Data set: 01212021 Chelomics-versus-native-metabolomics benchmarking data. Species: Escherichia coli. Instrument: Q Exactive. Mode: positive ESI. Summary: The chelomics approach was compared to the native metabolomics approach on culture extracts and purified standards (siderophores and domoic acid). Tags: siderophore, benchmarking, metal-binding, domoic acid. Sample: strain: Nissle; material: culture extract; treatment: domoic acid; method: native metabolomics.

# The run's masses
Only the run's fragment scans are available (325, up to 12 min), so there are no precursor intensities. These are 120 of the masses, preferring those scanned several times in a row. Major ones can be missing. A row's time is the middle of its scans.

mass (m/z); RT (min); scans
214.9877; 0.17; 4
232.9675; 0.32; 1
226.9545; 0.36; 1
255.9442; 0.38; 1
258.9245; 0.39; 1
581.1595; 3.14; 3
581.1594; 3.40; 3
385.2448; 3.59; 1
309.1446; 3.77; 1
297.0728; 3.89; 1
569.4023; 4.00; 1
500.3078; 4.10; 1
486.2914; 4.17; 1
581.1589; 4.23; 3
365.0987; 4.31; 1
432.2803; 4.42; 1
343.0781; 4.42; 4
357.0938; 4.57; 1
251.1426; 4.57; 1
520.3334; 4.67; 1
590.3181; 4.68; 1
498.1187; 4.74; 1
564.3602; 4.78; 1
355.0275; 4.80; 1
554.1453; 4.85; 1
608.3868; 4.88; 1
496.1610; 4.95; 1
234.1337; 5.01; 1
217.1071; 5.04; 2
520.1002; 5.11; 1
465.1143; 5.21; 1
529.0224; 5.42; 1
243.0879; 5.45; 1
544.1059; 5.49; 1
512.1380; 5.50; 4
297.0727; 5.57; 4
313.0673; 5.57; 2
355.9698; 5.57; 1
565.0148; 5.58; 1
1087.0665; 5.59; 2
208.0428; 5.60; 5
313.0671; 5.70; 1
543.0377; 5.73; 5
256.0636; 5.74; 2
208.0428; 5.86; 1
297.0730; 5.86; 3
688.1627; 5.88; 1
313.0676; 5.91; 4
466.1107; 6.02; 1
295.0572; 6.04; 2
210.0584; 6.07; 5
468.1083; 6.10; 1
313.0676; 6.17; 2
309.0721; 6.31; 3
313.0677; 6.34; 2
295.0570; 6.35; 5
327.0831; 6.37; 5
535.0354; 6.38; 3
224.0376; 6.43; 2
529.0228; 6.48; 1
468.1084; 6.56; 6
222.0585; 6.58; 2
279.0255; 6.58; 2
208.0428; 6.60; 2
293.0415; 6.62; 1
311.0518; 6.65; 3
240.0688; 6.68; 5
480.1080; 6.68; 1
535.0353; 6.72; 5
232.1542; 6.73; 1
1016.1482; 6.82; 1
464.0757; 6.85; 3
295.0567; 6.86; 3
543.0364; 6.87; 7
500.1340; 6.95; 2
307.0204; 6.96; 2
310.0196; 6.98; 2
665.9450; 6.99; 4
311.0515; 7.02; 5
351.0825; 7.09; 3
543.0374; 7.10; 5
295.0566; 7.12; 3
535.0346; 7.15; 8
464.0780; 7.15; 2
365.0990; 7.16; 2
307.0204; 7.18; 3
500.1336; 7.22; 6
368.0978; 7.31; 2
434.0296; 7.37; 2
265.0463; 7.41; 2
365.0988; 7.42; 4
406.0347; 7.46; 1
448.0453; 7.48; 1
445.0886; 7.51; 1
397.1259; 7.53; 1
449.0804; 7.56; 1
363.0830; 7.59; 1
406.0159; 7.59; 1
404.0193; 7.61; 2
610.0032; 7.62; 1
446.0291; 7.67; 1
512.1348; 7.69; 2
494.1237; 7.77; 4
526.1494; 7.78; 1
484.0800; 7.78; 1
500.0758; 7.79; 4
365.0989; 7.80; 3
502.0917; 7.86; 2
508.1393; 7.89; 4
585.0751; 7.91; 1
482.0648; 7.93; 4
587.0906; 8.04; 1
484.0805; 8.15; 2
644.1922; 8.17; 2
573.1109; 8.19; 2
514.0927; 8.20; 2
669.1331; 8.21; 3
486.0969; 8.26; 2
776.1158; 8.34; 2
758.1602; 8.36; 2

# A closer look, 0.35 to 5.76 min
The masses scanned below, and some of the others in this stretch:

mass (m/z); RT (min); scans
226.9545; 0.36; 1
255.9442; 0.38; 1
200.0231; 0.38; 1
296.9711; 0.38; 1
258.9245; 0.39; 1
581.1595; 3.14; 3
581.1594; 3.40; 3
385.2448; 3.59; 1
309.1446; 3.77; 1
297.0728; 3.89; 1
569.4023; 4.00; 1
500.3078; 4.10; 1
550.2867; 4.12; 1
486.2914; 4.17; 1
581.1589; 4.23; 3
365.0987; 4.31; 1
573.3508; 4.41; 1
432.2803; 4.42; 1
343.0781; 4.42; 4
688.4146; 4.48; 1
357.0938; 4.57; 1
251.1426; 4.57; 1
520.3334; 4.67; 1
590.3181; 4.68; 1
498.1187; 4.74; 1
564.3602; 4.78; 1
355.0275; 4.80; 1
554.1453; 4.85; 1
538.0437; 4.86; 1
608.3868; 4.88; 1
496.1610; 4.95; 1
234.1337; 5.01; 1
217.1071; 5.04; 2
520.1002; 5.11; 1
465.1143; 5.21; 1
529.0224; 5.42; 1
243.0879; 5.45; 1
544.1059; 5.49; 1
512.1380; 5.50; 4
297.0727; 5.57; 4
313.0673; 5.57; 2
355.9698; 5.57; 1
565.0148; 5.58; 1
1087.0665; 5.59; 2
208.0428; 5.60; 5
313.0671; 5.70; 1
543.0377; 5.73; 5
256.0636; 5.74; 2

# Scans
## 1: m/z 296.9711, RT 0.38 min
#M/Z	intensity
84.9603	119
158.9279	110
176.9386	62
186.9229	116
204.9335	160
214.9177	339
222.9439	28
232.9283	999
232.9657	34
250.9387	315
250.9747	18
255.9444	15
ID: Likely inorganic or metal-containing ion.

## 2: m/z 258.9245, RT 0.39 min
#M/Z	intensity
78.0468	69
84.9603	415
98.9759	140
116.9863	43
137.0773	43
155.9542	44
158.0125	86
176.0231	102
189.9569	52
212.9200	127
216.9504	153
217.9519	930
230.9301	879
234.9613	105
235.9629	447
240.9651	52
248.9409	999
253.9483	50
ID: Likely inorganic or metal-containing ion.

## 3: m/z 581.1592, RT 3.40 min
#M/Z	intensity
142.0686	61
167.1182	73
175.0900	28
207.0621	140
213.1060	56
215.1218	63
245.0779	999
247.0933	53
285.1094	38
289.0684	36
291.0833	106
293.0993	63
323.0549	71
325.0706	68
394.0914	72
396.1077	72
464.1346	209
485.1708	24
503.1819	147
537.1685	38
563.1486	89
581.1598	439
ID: Candidate ion formulas, none certain: C29H29N2O9S+ 0.23.

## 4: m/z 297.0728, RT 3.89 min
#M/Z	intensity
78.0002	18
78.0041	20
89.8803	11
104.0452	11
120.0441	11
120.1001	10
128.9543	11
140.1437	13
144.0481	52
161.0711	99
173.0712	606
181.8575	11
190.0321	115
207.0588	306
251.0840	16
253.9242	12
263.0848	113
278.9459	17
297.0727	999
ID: Ion formula probably C13H17N2O2S2+.
Annotated peaks: 144.0481 = C6H10NOS+ loss of C7H7NOS | 161.0711 = C9H9N2O+ loss of C4H8OS2 | 173.0712 = C10H9N2O+ loss of C3H8OS2 | 207.0588 = C10H11N2OS+ loss of C3H6OS | 263.0848 = C13H15N2O2S+ loss of H2S | 297.0727 = precursor
Structure candidates for C13H16N2O2S2 [M+H]+, most likely first: OCC1CSC(C2CSC(c3ccccc3O)=N2)N1, p=26% | not listed, p=74%

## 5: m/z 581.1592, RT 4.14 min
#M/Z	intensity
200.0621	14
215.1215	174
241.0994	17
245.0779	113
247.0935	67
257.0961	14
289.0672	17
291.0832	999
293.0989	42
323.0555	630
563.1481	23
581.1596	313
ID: Possibly a dimer of the ion at 291.0832.

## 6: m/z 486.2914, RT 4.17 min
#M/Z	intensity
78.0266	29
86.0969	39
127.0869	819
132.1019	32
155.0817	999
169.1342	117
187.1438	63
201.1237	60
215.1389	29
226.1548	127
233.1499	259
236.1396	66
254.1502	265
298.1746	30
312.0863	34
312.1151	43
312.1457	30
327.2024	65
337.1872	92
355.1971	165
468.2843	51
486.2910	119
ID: Likely formula C22H39N5O7 ([M+H]+, ion C22H40N5O7+).
Annotated peaks: 127.0869 = C6H11N2O+ | 155.0817 = C7H11N2O2+ | 169.1342 = C9H17N2O+ | 187.1438 = C9H19N2O2+ | 201.1237 = C9H17N2O3+ | 226.1548 = C11H20N3O2+ | 233.1499 = C10H21N2O4+ | 236.1396 = C12H18N3O2+ | 254.1502 = C12H20N3O3+ | 327.2024 = C15H27N4O4+ loss of C7H13NO3 | 337.1872 = C16H25N4O4+ loss of C6H15NO3 | 355.1971 = C16H27N4O5+ loss of C6H13NO2 | 468.2843 = C22H38N5O6+ loss of H2O | 486.2910 = precursor

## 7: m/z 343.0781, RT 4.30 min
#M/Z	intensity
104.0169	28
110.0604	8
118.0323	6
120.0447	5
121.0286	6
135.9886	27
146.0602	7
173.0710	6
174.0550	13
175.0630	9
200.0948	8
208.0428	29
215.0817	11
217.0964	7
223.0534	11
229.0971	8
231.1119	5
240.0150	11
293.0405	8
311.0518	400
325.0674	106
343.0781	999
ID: Likely formula C14H18N2O4S2 ([M+H]+, ion C14H19N2O4S2+).
Annotated peaks: 104.0169 = C3H6NOS+ | 135.9886 = C3H6NOS2+ | 208.0428 = C10H10NO2S+ loss of C4H9NO2S | 311.0518 = C13H15N2O3S2+ loss of CH4O | 325.0674 = C14H17N2O3S2+ loss of H2O | 343.0781 = precursor

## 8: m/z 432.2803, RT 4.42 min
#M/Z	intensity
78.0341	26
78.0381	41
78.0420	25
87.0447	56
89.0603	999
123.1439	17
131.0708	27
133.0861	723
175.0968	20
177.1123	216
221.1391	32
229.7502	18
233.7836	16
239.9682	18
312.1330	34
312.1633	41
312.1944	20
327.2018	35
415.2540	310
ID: Likely Nonaethylene glycol, OCCOCCOCCOCCOCCOCCOCCOCCOCCO (C18H38O10, [M+NH4]+). Likely class: Organooxygen compounds.
Annotated peaks: 87.0447 = C4H7O2+ | 89.0603 = C4H9O2+ | 133.0861 = C6H13O3+ | 177.1123 = C8H17O4+ | 415.2540 = C18H39O10+ loss of NH3
Structure candidates for C18H38O10 [M+NH4]+, most likely first: Nonaethylene glycol, OCCOCCOCCOCCOCCOCCOCCOCCOCCO, p=87% | not listed, p=13%

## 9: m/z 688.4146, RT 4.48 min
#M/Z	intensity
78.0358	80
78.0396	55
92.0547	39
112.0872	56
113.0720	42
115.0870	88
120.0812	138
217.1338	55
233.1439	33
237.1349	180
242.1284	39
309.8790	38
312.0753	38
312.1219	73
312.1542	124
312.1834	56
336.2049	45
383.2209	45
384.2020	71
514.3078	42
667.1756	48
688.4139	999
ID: By mass alone: 120.0812 C8H10N+, 115.0870 C5H11N2O+, 113.0720 C5H9N2O+.

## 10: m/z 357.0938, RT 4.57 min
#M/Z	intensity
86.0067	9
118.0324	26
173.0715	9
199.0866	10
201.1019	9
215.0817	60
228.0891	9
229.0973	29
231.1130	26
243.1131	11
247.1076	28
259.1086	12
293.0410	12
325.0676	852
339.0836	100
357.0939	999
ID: Likely formula C15H20N2O4S2 ([M+H]+, ion C15H21N2O4S2+).
Annotated peaks: 215.0817 = C12H11N2O2+ | 325.0676 = C14H17N2O3S2+ loss of CH4O | 339.0836 = C15H19N2O3S2+ loss of H2O | 357.0939 = precursor
Structure candidates for C15H20N2O4S2 [M+H]+, most likely first: bisdethiobis(methylthio)gliotoxin, CSC1(CO)C(=O)N2C3C(=CC=CC3O)CC2(SC)C(=O)N1C, p=7% | COCCN1C(=S)N(c2ccccc2OC)C2CS(=O)(=O)CC21, p=4% | not listed, p=89%

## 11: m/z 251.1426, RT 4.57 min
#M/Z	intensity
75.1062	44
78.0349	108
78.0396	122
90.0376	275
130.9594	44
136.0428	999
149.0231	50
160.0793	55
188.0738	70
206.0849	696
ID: Candidate ion formulas, none certain: C10H23N2O3S+ 0.70. The first would be C10H22N2O3S as [M+H]+. Assuming C10H23N2O3S+: assigned ions: 206.0849 C8H16NO3S+, 188.0738 C8H14NO2S+, 160.0793 C7H14NOS+, 136.0428 C4H10NO2S+, 90.0376 C3H8NS+, 78.0349 C5H4N+. Precursor loses C2H7N to 206.0849.

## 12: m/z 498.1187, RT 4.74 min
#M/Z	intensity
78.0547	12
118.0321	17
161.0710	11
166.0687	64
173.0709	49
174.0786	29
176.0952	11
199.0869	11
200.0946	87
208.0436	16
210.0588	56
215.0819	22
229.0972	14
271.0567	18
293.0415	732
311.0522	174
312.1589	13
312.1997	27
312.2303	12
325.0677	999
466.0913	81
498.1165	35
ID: Candidate ion formulas, none certain: C20H24N3O10S+ 0.25.

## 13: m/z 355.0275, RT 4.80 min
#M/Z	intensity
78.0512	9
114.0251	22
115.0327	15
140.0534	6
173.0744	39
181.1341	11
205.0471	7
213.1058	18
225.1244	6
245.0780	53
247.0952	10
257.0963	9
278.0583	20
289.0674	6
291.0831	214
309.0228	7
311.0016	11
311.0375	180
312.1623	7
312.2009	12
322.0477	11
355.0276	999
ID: Candidate ion formulas, none certain: C10H15N2O8S2+ 0.34. Precursor loses CO2 to 311.0375.

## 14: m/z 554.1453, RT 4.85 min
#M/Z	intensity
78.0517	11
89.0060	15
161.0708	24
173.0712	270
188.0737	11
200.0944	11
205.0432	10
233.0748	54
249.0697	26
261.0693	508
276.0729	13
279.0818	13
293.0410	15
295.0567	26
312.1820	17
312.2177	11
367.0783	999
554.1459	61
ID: Candidate ion formulas, none certain: C23H28N3O11S+ 0.18.

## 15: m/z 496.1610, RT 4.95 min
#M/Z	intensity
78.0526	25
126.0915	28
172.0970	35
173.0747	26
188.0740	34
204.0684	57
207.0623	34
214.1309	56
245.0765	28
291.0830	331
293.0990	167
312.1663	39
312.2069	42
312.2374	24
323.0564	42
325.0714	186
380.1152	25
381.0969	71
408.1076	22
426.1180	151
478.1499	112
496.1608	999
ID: Precursor loses H2O to 478.1499.

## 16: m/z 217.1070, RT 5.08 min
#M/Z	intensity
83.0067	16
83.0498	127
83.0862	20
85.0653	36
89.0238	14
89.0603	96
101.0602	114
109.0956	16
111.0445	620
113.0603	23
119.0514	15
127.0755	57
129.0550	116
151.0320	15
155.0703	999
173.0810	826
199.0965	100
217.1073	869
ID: Tentatively Lactone G (AA-DEG), O=C1CCCCC(=O)OCCOCCO1 (C10H16O5, [M+H]+).
Annotated peaks: 83.0498 = C5H7O+ loss of C5H10O4 | 89.0603 = C4H9O2+ loss of C6H8O3 | 101.0602 = C5H9O2+ loss of C5H8O3 | 111.0445 = C6H7O2+ loss of C4H10O3 | 127.0755 = C7H11O2+ loss of C3H6O3 | 129.0550 = C6H9O3+ loss of C4H8O2 | 155.0703 = C8H11O3+ loss of C2H6O2 | 173.0810 = C8H13O4+ loss of C2H4O | 199.0965 = C10H15O4+ loss of H2O | 217.1073 = precursor
Structure candidates for C10H16O5 [M+H]+, most likely first: Lactone G (AA-DEG), O=C1CCCCC(=O)OCCOCCO1, p=62% | not listed, p=38%

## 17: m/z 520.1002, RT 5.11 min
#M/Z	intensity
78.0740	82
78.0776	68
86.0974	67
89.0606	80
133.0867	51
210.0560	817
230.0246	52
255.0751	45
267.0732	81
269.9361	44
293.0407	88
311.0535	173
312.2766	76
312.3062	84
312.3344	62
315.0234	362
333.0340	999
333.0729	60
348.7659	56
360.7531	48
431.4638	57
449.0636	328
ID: By mass alone: 133.0867 C6H13O3+, 89.0606 C4H9O2+, 86.0974 C5H12N+.

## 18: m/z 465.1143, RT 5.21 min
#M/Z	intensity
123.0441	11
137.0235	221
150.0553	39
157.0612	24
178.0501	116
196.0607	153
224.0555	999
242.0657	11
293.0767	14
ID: Tentatively 2,3-dihydroxy-N-benzoylserine dimer, O=C(NC(COC(=O)C(CO)NC(=O)c1cccc(O)c1O)C(=O)O)c1cccc(O)c1O (C20H20N2O11, [M+H]+).
Annotated peaks: 137.0235 = C7H5O3+ | 178.0501 = C9H8NO3+ | 196.0607 = C9H10NO4+ | 224.0555 = C10H10NO5+
Structure candidates for C20H20N2O11 [M+H]+, most likely first: 2,3-dihydroxy-N-benzoylserine dimer, O=C(NC(COC(=O)C(CO)NC(=O)c1cccc(O)c1O)C(=O)O)c1cccc(O)c1O, p=58% | not listed, p=42%

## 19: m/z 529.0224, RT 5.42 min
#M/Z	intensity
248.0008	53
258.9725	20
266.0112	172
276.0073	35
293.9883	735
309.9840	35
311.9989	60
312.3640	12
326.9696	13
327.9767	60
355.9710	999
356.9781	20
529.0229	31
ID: Candidate ion formulas, none certain: C19H17N2O12S2+ 0.11.

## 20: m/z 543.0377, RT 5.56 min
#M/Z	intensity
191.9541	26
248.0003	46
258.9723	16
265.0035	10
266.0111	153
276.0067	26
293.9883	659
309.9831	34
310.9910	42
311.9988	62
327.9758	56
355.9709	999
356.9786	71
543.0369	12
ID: Likely inorganic or metal-containing ion.

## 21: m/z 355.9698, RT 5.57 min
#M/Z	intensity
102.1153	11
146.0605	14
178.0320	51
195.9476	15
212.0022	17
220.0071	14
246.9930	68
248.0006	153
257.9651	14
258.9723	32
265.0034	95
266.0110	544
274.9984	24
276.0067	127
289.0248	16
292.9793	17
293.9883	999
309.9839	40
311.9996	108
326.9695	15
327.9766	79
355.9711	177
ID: Probably not a sample metabolite as such: iron adduct ion, FeC11H10NO9+.

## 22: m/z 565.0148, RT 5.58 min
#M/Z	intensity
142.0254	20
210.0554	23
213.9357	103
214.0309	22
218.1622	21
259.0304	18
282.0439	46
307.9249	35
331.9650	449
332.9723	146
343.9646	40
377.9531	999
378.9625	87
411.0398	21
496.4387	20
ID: Likely inorganic or metal-containing ion.

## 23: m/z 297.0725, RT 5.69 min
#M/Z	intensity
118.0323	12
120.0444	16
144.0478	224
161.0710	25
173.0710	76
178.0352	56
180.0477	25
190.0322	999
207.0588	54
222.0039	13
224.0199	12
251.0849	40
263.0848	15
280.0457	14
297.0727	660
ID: Likely OCC1CSC(C2CSC(c3ccccc3O)=N2)N1 (C13H16N2O2S2, [M+H]+).
Annotated peaks: 144.0478 = C6H10NOS+ loss of C7H7NOS | 173.0710 = C10H9N2O+ loss of C3H8OS2 | 178.0352 = C6H12NOS2+ loss of C7H5NO | 207.0588 = C10H11N2OS+ loss of C3H6OS | 251.0849 = C12H15N2O2S+ loss of CH2S | 297.0727 = precursor
Structure candidates for C13H16N2O2S2 [M+H]+, most likely first: OCC1CSC(C2CSC(c3ccccc3O)=N2)N1, p=78% | not listed, p=22%

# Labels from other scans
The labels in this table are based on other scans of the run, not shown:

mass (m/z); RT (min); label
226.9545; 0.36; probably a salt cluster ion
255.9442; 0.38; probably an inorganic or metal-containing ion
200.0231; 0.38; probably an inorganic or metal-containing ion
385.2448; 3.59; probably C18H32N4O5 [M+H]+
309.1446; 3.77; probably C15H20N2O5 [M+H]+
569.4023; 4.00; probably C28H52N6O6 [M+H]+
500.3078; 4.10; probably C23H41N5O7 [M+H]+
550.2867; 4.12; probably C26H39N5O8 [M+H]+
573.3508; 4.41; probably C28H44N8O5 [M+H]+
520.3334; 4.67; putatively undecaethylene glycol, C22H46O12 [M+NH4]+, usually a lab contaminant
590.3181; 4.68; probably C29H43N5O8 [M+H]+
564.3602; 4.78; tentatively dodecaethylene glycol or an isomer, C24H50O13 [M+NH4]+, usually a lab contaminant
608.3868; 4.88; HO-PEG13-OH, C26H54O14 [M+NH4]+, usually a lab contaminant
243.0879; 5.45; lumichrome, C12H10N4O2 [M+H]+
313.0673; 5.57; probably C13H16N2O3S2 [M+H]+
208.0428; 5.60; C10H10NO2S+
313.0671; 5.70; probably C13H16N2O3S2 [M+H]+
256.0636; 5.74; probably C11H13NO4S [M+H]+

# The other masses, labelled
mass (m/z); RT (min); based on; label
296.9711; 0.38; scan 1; probably an inorganic or metal-containing ion
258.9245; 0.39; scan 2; probably an inorganic or metal-containing ion
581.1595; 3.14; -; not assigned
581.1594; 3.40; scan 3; not assigned
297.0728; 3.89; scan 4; tentatively C13H17N2O2S2+
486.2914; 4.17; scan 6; probably C22H39N5O7 [M+H]+
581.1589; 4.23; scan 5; not assigned
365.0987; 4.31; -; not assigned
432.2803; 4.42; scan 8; likely Nonaethylene glycol, C18H38O10 [M+NH4]+, usually a lab contaminant
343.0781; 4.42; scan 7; probably C14H18N2O4S2 [M+H]+
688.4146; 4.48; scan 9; not assigned
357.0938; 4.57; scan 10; probably C15H20N2O4S2 [M+H]+
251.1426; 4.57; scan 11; not assigned
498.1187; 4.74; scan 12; not assigned
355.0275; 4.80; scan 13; not assigned
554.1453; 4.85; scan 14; not assigned
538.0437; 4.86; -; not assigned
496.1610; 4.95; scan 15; not assigned
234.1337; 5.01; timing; probably [M+NH4]+ of the molecule that gives 217.1071 (tentatively Lactone G (AA-DEG)), usually a lab contaminant
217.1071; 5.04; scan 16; tentatively Lactone G (AA-DEG), C10H16O5 [M+H]+, usually a lab contaminant
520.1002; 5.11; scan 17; not assigned
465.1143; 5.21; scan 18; tentatively 2,3-dihydroxy-N-benzoylserine dimer, C20H20N2O11 [M+H]+
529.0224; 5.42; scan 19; not assigned
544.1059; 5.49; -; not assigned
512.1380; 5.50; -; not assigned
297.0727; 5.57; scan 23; likely OCC1CSC(C2CSC(c3ccccc3O)=N2)N1, C13H16N2O2S2 [M+H]+
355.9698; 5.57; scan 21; probably an iron adduct ion
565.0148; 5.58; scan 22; probably an inorganic or metal-containing ion
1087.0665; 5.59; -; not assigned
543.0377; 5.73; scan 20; probably an inorganic or metal-containing ion

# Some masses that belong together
- At 5.04 min, 2 masses probably come from one molecule, tentatively Lactone G (AA-DEG) (C10H16O5), usually a lab contaminant: 217.1071 [M+H]+ and 234.1337 [M+NH4]+.